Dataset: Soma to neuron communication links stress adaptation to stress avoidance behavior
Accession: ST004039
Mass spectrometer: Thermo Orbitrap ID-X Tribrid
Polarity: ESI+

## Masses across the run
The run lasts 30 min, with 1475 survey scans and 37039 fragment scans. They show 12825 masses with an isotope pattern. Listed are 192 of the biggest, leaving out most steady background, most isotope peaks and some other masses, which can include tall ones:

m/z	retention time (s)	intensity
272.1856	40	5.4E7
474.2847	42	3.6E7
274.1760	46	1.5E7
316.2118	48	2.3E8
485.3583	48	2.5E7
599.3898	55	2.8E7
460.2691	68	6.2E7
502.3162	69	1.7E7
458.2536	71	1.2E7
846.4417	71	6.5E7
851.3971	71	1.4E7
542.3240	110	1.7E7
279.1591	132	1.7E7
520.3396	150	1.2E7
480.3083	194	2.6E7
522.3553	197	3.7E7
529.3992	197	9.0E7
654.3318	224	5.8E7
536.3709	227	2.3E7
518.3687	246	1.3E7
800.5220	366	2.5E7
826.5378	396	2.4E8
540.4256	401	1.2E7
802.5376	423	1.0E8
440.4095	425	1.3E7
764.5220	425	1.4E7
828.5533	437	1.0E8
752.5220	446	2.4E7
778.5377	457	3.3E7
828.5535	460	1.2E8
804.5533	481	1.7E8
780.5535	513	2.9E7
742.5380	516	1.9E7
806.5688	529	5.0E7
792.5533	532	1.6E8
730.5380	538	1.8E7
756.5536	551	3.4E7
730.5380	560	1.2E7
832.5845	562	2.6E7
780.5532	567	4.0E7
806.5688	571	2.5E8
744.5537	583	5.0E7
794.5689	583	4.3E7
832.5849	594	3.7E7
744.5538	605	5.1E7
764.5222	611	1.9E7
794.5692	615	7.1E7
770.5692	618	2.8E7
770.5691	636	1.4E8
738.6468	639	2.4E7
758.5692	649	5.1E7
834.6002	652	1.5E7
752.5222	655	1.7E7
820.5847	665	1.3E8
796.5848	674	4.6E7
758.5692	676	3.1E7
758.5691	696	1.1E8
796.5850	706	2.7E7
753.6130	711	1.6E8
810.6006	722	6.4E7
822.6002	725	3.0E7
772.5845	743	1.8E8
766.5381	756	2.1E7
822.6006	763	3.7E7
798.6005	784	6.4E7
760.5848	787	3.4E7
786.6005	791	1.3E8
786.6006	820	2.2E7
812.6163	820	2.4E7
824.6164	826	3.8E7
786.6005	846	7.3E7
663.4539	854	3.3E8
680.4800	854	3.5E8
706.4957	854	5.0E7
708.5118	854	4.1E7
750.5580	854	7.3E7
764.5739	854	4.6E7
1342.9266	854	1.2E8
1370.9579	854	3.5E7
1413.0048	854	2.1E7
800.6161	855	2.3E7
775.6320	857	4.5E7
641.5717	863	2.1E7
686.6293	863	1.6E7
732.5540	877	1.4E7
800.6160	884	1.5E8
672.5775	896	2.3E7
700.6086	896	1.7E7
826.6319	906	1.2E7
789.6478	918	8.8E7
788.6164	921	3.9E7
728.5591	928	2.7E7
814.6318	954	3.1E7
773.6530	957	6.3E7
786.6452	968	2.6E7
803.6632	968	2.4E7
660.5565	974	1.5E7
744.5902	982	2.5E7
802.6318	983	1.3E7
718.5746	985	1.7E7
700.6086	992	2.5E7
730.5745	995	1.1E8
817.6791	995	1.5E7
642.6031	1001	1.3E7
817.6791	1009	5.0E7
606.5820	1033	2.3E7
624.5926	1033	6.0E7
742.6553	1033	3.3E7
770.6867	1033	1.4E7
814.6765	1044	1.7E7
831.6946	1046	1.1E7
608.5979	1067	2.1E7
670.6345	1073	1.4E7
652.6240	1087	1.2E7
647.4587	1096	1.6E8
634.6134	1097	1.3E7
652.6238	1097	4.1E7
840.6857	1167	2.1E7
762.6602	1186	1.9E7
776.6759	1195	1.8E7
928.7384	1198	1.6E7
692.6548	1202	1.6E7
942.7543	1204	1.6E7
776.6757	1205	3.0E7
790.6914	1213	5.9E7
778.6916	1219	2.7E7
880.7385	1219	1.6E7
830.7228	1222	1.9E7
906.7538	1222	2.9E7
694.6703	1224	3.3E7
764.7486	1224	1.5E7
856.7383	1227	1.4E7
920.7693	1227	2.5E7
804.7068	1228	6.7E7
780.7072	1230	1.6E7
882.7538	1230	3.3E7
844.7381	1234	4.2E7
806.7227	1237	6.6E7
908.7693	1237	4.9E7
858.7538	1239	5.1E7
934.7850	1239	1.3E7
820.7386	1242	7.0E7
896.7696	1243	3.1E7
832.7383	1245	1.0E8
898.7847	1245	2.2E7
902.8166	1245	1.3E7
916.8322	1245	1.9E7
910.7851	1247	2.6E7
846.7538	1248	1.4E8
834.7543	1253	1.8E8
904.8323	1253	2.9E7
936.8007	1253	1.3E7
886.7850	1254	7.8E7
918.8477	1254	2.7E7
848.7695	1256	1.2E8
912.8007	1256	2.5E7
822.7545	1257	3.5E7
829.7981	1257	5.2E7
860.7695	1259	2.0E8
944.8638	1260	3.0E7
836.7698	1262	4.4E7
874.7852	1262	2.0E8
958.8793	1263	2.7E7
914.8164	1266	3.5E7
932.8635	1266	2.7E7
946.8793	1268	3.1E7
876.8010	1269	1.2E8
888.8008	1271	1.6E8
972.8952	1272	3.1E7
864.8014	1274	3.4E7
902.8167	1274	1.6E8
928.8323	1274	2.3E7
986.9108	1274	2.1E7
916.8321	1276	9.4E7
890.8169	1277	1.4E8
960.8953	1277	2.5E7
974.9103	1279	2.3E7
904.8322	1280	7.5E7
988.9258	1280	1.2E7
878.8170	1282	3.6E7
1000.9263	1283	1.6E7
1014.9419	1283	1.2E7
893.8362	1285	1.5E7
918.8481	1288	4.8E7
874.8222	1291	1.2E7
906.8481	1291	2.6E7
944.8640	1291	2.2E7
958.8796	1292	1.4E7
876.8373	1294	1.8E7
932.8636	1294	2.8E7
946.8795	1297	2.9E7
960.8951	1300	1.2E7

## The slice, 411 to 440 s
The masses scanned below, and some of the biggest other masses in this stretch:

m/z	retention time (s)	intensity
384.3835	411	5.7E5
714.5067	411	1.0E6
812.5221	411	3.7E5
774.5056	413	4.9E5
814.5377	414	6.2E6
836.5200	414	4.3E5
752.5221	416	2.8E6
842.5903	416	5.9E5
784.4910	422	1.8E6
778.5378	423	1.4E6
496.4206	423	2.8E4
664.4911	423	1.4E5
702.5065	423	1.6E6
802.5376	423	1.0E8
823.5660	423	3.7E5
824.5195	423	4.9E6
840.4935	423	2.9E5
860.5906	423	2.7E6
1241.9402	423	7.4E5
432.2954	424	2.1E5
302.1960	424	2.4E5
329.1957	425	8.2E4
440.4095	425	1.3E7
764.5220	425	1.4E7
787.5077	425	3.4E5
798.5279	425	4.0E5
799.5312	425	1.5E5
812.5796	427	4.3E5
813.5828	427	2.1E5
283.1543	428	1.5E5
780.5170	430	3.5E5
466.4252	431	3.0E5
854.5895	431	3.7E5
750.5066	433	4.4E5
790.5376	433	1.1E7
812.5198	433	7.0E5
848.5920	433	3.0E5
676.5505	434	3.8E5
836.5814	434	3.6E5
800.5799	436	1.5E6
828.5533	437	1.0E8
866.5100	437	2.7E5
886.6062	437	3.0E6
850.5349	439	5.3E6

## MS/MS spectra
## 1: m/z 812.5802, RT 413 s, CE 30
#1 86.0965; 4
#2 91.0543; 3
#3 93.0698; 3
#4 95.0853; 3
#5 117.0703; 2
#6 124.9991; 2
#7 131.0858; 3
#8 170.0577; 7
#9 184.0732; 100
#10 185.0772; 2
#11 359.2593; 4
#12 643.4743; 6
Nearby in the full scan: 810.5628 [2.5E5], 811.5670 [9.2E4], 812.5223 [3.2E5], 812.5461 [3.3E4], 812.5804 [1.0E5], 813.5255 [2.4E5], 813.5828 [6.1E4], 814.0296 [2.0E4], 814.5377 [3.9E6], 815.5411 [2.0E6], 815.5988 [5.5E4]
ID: Ion formula probably C45H83NO9P+. The spectrum may be mixed.
Peak assignments:
170.0577 = C4H13NO4P+
184.0732 = C5H15NO4P+

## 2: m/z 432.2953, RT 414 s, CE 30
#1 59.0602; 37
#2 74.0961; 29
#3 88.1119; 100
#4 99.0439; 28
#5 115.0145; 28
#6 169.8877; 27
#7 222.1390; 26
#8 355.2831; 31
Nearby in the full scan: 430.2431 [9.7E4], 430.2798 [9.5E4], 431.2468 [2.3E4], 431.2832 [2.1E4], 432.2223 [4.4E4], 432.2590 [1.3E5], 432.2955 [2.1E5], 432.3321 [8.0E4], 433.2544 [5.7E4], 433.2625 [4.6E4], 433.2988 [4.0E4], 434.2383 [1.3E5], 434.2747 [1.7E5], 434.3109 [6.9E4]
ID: Ion formula probably C22H42NO7+. This scan alone may not settle the call. The spectrum may be mixed.
Peak assignments:
74.0961 = C4H12N+
88.1119 = C5H14N+
99.0439 = C5H7O2+
222.1390 = C17H18+•
355.2831 = C21H39O4+

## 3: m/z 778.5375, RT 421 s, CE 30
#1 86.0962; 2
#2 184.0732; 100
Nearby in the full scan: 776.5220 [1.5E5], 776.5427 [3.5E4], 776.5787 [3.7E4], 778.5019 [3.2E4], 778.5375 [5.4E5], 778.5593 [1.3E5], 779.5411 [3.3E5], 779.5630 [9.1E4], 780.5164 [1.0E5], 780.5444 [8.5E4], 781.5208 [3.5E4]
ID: [M+H]+ of PC 36:6, C44H76NO8P (rule-based lipid annotation).
Peak assignments:
184.0732 = C5H15NO4P+

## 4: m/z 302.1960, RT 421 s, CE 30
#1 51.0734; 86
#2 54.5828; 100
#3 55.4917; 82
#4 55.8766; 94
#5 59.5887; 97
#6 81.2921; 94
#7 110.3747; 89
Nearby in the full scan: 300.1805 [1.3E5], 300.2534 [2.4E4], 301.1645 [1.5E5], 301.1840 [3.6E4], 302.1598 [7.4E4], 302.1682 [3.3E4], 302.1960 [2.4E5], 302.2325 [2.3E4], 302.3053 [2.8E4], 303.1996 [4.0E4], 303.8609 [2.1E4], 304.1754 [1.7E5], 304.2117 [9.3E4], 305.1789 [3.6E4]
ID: Ion formula C15H28NO5+; adduct and structure open. This scan alone may not settle the call. Some main peaks are unassigned, so the spectrum may be mixed.

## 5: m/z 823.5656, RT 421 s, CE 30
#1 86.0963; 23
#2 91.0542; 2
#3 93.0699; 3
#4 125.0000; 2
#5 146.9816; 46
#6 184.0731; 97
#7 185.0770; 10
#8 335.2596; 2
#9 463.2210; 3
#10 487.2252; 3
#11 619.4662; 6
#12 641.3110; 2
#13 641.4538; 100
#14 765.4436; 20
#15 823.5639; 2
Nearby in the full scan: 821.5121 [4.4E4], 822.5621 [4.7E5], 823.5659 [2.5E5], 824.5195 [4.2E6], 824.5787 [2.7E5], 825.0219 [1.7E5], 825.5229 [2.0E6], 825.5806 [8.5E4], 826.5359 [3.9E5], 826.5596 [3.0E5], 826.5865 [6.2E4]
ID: A weak lead: PC 38:6;O, C46H80NO9P, [M+H]+. The selected precursor is its M+1 isotope peak.

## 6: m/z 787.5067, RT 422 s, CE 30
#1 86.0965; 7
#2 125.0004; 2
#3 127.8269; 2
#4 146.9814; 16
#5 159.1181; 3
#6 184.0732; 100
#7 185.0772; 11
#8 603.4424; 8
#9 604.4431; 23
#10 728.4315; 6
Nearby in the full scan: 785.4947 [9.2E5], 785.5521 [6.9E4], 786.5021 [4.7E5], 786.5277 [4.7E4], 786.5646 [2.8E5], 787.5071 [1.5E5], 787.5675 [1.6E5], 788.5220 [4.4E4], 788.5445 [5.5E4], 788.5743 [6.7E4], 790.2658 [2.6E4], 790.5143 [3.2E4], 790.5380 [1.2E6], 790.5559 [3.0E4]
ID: Ion formula probably C43H74NNaO8P+. Class: Glycerophospholipids. The selected precursor is its M+1 isotope peak. The spectrum may be mixed.

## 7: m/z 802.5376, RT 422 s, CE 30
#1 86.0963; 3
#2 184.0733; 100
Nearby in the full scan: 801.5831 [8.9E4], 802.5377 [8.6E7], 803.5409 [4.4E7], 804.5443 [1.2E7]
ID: Likely formula C46H76NO8P ([M+H]+, ion C46H77NO8P+). Class: Glycerophospholipids.
Peak assignments:
184.0733 = C5H15NO4P+

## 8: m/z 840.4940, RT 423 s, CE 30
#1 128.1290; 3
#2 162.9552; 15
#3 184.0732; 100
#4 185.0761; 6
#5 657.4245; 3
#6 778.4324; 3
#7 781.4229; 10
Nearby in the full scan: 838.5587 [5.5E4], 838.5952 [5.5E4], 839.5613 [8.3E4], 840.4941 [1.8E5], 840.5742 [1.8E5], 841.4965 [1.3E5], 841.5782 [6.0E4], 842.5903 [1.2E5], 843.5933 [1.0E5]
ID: Comes out with scan 7, and together they fit one molecule, C46H76NO8P, as [M+H]+ there and [M+K]+ here. Likely the lipid PC 38:8 (C46H76NO8P, [M+K]+). This ion alone may not settle the call.
Peak assignments:
162.9552 = C2H5KO4P+

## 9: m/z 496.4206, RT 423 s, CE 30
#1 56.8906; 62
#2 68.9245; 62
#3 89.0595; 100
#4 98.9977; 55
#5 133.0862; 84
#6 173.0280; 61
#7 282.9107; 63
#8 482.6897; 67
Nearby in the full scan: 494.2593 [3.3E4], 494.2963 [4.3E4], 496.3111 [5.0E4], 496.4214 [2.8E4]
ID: Ion formula probably C26H58NO7+. Some main peaks are unassigned, so the spectrum may be mixed. The spectrum may be mixed.

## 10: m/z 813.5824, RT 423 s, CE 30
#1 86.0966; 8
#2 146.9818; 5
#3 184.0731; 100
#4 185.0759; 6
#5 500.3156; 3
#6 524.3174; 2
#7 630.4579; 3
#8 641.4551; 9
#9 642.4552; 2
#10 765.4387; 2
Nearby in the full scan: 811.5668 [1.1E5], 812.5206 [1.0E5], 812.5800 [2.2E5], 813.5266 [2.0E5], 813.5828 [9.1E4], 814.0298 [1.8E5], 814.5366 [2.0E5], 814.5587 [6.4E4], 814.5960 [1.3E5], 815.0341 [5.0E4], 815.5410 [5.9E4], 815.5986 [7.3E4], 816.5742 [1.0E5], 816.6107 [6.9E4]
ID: Ion formula probably C45H83NO9P+. The spectrum may be mixed.

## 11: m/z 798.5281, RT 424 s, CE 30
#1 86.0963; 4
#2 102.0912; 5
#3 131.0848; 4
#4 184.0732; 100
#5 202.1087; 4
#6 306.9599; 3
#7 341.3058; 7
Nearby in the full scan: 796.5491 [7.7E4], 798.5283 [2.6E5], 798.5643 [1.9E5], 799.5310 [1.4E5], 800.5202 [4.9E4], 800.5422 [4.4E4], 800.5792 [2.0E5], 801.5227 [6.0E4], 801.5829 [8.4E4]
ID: Likely formula C43H76NO10P ([M+H]+, ion C43H77NO10P+). Class: Glycerophospholipids.
Peak assignments:
102.0912 = C5H12NO+
184.0732 = C5H15NO4P+

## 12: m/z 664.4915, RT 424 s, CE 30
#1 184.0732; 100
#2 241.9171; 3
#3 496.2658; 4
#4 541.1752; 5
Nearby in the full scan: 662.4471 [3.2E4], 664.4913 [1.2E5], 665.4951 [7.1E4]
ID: Likely the lipid PC 27:0 (C35H70NO8P, [M+H]+).
Peak assignments:
184.0732 = C5H15NO4P+

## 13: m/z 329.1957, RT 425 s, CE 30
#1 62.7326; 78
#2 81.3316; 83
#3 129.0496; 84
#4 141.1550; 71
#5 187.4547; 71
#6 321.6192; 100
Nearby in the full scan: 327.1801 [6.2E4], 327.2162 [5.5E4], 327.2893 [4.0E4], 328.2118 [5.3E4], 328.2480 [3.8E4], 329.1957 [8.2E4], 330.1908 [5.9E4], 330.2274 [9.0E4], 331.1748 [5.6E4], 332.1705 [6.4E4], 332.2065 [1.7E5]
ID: Ion formula probably C17H29O6+. This ion alone may not settle the call. Some main peaks are unassigned, so the spectrum may be mixed.

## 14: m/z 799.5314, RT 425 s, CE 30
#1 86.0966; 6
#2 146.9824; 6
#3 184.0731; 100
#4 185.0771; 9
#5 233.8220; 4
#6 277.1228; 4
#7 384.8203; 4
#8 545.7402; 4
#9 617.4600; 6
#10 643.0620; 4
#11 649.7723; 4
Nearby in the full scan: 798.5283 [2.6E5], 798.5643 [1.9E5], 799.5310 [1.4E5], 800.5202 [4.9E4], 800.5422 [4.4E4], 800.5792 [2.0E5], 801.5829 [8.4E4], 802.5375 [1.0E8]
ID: Likely the lipid PS 37:4 (C43H76NO10P, [M+H]+). The selected precursor is its M+1 isotope peak.

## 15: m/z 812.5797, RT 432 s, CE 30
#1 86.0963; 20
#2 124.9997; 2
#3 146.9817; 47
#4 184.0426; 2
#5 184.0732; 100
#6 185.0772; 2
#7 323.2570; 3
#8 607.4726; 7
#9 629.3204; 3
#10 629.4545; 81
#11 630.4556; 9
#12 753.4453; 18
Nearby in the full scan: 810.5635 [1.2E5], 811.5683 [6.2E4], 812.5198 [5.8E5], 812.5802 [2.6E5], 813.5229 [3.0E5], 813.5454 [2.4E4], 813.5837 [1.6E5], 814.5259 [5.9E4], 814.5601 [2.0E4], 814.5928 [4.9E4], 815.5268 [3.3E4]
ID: Ion formula probably C45H83NO9P+.
Peak assignments:
86.0963 = C5H12N+
184.0732 = C5H15NO4P+
629.4545 = C35H66O7P+

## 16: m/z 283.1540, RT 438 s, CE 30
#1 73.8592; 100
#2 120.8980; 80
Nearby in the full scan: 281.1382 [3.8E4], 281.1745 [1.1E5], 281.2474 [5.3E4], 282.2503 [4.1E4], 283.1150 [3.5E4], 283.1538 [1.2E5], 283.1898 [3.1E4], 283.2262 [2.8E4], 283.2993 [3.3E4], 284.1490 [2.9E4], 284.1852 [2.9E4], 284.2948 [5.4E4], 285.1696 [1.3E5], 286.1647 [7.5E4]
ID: Ion formula probably C15H23O5+. This scan alone may not settle the call. Some main peaks are unassigned, so the spectrum may be mixed. The spectrum may be mixed.

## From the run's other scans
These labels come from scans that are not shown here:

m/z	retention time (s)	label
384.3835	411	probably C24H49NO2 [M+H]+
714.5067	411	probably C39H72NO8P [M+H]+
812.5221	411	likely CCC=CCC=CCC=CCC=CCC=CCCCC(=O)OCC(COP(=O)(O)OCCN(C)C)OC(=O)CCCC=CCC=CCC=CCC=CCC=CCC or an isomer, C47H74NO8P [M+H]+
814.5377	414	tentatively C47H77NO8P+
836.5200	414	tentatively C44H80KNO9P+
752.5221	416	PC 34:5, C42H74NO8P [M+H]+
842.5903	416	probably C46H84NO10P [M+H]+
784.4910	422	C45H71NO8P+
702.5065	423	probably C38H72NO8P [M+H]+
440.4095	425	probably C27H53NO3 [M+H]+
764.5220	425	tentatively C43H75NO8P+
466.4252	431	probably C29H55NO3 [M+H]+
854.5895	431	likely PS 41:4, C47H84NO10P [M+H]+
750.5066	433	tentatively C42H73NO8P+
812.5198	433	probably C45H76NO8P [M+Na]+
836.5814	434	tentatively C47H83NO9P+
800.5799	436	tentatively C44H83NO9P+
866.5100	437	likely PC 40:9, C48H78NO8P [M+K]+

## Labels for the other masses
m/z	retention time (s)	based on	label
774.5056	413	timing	probably [M+Na]+ of the molecule that gives 752.5221 (PC 34:5)
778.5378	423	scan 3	PC 36:6, C44H76NO8P [M+H]+
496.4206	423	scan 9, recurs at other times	tentatively C26H58NO7+ (the spectrum may be mixed) (perhaps background, or a peak's tail)
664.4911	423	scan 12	likely PC 27:0, C35H70NO8P [M+H]+
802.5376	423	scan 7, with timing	probably [M+H]+ of the molecule that gives 840.4935 (likely PC 38:8)
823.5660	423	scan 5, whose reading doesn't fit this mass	no label
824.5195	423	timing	probably [M+Na]+ of the molecule that gives 840.4935 (likely PC 38:8)
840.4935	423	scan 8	likely PC 38:8, C46H76NO8P [M+K]+
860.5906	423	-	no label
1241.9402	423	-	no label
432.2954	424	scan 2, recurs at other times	tentatively C22H42NO7+ (the spectrum may be mixed) (perhaps background, or a peak's tail)
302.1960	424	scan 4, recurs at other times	probably C15H28NO5+ (the spectrum may be mixed) (perhaps background, or a peak's tail)
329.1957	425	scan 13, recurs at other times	tentatively C17H29O6+ (the spectrum may be mixed) (perhaps background, or a peak's tail)
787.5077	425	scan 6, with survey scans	probably an isotope peak of 786.5033
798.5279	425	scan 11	probably C43H76NO10P [M+H]+
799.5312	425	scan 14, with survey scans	probably an isotope peak of 798.5279
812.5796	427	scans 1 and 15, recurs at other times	tentatively C45H83NO9P+ (the spectrum may be mixed) (perhaps background, or a peak's tail)
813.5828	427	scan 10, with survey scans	probably an isotope peak of 812.5796
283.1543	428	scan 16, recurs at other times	tentatively C15H23O5+ (the spectrum may be mixed) (perhaps background, or a peak's tail)
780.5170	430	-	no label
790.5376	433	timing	probably [M+H]+ of the molecule that gives 812.5198 (C45H76NO8P)
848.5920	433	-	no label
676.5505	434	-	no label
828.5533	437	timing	probably [M+H]+ of the molecule that gives 866.5100 (likely PC 40:9)
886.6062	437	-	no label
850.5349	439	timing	probably [M+Na]+ of the molecule that gives 866.5100 (likely PC 40:9)

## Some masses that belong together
- At 416 s, 2 masses probably come from one molecule, PC 34:5 (C42H74NO8P): 752.5221 [M+H]+ and 774.5056 [M+Na]+.
- At 423 s, 3 masses probably come from one molecule, likely PC 38:8 (C46H76NO8P): 840.4935 [M+K]+, 802.5376 [M+H]+ and 824.5195 [M+Na]+.
- At 433 s, 2 masses probably come from one molecule, C45H76NO8P: 812.5198 [M+Na]+ and 790.5376 [M+H]+.
- At 437 s, 3 masses probably come from one molecule, likely PC 40:9 (C48H78NO8P): 866.5100 [M+K]+, 828.5533 [M+H]+ and 850.5349 [M+Na]+.